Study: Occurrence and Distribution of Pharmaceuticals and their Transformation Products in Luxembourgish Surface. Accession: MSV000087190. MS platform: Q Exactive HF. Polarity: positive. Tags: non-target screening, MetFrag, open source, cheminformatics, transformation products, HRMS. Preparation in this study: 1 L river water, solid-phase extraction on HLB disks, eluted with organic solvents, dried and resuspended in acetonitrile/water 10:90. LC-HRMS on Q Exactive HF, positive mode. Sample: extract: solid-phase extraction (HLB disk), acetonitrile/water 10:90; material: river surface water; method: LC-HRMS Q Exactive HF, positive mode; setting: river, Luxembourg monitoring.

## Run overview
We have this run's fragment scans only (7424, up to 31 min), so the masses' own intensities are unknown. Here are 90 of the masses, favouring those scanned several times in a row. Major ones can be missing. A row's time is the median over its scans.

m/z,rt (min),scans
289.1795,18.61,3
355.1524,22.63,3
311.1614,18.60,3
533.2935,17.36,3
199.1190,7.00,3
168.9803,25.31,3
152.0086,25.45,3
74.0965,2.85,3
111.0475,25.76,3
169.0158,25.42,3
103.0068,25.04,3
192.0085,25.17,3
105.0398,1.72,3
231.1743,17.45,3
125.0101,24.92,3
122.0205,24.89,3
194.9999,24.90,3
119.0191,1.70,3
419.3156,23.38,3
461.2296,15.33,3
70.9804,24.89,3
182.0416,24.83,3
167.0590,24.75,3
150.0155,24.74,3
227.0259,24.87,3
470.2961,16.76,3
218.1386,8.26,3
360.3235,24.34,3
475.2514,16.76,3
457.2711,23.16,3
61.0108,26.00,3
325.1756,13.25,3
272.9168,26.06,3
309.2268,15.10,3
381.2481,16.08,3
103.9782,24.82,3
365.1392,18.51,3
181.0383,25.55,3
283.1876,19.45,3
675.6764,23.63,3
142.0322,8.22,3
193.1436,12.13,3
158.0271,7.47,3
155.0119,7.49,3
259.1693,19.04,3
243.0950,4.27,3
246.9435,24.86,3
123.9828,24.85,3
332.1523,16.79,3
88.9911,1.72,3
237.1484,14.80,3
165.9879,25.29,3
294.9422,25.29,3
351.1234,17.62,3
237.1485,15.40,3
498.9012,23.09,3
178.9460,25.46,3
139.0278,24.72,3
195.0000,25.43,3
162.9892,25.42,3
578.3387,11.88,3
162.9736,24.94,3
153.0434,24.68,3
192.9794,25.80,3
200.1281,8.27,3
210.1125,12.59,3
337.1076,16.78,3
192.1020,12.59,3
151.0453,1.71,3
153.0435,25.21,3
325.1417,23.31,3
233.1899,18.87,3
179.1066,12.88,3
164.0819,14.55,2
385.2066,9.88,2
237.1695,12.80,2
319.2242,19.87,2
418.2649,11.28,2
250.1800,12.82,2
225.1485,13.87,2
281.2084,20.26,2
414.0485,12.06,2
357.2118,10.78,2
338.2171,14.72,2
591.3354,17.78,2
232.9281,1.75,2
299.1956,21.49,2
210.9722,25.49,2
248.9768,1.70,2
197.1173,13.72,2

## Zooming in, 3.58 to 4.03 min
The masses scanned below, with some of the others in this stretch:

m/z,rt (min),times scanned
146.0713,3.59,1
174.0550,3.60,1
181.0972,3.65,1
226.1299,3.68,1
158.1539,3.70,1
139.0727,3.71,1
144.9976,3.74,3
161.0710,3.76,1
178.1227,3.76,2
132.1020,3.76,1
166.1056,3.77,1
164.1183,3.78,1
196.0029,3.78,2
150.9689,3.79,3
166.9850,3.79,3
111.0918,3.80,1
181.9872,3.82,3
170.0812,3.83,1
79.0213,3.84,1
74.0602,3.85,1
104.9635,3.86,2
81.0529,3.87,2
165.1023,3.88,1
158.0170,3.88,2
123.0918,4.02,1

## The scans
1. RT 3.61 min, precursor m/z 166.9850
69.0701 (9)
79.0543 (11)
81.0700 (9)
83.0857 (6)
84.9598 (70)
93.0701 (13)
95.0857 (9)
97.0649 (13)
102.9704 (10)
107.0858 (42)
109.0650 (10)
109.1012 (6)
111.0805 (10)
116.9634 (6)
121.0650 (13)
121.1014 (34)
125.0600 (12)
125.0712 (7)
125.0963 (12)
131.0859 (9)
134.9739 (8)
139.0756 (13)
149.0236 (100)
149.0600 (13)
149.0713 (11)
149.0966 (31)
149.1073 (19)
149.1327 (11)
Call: Unassigned.

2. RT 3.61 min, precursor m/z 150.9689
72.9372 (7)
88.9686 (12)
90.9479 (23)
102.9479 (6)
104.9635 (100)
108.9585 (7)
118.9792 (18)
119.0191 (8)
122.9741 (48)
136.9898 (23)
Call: Likely inorganic or metal-containing ion.

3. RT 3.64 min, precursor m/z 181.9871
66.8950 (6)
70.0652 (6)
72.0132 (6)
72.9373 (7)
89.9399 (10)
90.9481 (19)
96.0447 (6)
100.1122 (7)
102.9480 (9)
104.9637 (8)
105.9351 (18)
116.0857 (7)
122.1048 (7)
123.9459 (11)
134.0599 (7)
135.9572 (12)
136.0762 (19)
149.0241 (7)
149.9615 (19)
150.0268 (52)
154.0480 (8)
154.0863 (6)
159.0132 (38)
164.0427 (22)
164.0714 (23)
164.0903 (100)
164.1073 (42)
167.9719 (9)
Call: Reads as iron adduct ion (FeC3H10O5+). This scan alone may not settle the call.

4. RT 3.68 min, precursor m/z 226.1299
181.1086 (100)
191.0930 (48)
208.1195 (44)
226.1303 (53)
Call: Ion C9H16N5O2+, likely [M+H]+ of C9H15N5O2; structure open.
Peak formulas, by exact mass:
m/z 181.1086 C8H13N4O+
m/z 191.0930 C9H11N4O+
m/z 208.1195 C9H14N5O+
m/z 226.1303 precursor

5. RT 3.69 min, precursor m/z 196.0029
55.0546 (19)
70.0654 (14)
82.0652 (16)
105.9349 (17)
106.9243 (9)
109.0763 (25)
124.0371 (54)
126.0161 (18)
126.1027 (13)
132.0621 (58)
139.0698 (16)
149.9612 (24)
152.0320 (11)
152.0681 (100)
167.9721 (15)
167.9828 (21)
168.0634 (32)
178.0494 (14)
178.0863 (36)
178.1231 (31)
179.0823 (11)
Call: Reads as iron adduct ion (FeC4H12O5+). This scan alone may not settle the call.

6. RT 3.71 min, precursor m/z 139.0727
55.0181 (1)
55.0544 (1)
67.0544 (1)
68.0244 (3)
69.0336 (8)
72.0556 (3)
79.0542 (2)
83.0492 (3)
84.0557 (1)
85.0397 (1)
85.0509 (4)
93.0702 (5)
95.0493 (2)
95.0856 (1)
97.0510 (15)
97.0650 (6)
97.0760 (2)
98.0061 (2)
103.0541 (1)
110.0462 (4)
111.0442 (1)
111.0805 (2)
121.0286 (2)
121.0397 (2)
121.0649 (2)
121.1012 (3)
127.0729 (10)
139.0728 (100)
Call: Best ion formula, uncertain: C4H7N6+. The call may need more than this one scan.

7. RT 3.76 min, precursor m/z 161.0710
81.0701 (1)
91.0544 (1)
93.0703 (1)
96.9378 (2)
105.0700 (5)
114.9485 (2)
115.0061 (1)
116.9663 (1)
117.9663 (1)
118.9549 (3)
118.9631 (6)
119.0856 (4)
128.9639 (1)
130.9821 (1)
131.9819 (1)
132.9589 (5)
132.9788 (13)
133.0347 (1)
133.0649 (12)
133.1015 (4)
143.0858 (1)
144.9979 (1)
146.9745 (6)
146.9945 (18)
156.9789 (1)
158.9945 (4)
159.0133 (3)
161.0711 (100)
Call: Best ion formula, uncertain: C9H9N2O+. This scan alone may not settle the call.

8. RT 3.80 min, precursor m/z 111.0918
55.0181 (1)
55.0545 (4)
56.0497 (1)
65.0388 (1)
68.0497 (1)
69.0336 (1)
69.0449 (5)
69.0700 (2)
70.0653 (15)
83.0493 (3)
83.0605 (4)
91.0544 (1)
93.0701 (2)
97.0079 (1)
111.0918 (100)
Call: The ion is C6H11N2+.
Peak formulas, by exact mass:
m/z 55.0545 C4H7+
m/z 56.0497 C3H6N+
m/z 65.0388 C5H5+
m/z 68.0497 C4H6N+
m/z 69.0449 C3H5N2+
m/z 69.0700 C5H9+
m/z 70.0653 C4H8N+
m/z 83.0605 C4H7N2+
m/z 111.0918 precursor

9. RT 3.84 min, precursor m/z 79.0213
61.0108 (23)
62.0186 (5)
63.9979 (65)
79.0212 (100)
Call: C2H6OS, seen as [M+H]+; assigned to Dimethyl sulfoxide, C[S+](C)[O-].
Ranked candidates for C2H6OS [M+H]+:
Dimethyl sulfoxide, C[S+](C)[O-] 0.90
not listed 0.10
Peak formulas, by exact mass:
m/z 61.0108 C2H5S+
m/z 79.0212 precursor

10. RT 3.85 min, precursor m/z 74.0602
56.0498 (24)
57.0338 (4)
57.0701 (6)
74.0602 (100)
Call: Ion C3H8NO+, likely [M+H]+ of C3H7NO; structure open.
Ranked candidates for C3H7NO [M+H]+:
Aminoacetone, CC(=O)CN 0.28
not listed 0.72
Peak formulas, by exact mass:
m/z 56.0498 C3H6N+
m/z 57.0338 C3H5O+
m/z 74.0602 precursor

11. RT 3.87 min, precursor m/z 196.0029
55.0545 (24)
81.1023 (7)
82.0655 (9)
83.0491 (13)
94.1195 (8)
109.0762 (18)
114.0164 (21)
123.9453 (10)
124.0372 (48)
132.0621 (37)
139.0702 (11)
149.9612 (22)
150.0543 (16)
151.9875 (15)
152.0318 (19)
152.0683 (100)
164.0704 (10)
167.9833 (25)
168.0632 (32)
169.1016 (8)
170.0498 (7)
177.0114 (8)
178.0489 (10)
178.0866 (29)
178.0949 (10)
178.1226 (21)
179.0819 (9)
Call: Reads as iron adduct ion (FeC4H12O5+). This scan alone may not settle the call.

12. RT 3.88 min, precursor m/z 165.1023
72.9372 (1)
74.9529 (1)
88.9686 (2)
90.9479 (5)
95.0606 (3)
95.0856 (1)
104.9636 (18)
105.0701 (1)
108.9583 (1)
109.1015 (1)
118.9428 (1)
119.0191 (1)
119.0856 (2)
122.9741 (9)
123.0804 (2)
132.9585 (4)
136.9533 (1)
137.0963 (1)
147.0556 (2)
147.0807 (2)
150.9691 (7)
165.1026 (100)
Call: Best ion formula, uncertain: C9H13N2O+. The call may need more than this one scan.

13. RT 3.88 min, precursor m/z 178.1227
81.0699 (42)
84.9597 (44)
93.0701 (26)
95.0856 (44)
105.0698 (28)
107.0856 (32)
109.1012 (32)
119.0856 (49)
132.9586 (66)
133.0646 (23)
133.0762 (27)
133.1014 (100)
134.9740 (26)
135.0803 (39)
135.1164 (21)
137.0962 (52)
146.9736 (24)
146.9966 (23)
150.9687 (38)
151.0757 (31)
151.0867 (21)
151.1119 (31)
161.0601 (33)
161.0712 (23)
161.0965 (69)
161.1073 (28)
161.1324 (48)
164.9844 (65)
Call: The ion is C11H16NO+.
Peak formulas, by exact mass:
m/z 81.0699 C6H9+
m/z 93.0701 C7H9+
m/z 95.0856 C7H11+
m/z 105.0698 C8H9+
m/z 107.0856 C8H11+
m/z 109.1012 C8H13+
m/z 119.0856 C9H11+
m/z 133.0646 C9H9O+
m/z 133.1014 C10H13+
m/z 135.0803 C9H11O+
m/z 135.1164 C10H15+
m/z 137.0962 C9H13O+
m/z 151.1119 C10H15O+
m/z 161.0965 C11H13O+

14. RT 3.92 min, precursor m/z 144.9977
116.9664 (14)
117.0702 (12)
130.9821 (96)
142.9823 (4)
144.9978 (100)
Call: Likely inorganic or metal-containing ion.

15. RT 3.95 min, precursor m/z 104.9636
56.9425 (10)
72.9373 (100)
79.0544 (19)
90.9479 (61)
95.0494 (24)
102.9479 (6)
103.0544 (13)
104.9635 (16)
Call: Reads as iron adduct ion (FeCH5O2+).

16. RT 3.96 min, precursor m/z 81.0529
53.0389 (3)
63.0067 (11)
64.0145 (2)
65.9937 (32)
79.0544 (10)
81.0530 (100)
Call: Best ion formula, uncertain: C5H6N+. The selected precursor is its M+1 isotope peak.

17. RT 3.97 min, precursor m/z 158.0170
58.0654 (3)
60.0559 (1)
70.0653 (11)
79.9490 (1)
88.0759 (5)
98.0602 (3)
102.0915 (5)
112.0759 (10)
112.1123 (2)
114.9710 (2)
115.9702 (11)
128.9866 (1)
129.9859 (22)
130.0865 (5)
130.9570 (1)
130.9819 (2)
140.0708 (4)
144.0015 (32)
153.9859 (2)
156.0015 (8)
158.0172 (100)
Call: Likely metal adduct ion.

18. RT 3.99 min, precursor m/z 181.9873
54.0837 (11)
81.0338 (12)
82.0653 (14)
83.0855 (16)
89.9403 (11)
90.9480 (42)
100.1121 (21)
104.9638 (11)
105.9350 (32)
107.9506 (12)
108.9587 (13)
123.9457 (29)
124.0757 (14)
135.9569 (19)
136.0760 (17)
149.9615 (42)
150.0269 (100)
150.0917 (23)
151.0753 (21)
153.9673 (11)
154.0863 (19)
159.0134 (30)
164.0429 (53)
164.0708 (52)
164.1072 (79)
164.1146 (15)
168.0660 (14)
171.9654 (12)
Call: Reads as iron adduct ion (FeC3H10O5+). This scan alone may not settle the call.

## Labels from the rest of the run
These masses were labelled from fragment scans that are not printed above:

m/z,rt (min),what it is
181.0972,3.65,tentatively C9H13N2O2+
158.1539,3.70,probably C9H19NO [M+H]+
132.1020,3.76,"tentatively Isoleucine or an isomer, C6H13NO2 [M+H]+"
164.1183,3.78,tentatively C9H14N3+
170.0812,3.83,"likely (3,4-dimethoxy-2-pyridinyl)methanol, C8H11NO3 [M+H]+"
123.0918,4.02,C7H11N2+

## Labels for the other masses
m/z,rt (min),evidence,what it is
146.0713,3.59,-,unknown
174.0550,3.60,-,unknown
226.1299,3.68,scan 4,probably C9H15N5O2 [M+H]+
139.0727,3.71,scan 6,tentatively C4H7N6+
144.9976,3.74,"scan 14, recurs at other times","probably an inorganic or metal-containing ion (perhaps background, or a peak's tail)"
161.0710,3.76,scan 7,tentatively C9H9N2O+
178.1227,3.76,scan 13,C11H16NO+
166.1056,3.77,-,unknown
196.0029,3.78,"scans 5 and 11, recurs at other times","probably an iron adduct ion (perhaps background, or a peak's tail)"
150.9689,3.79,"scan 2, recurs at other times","probably an inorganic or metal-containing ion (perhaps background, or a peak's tail)"
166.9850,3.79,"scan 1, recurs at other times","unknown (perhaps background, or a peak's tail)"
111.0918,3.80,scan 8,C6H11N2+
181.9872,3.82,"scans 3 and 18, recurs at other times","probably an iron adduct ion (perhaps background, or a peak's tail)"
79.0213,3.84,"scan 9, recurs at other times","Dimethyl sulfoxide, C2H6OS [M+H]+, usually a lab contaminant (perhaps background, or a peak's tail)"
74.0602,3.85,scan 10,probably C3H7NO [M+H]+
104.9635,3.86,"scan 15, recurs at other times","probably an iron adduct ion (perhaps background, or a peak's tail)"
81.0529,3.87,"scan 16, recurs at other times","perhaps an isotope peak of C5H6N+ (perhaps background, or a peak's tail)"
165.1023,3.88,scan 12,tentatively C9H13N2O+
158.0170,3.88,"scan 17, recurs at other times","probably a metal adduct ion (perhaps background, or a peak's tail)"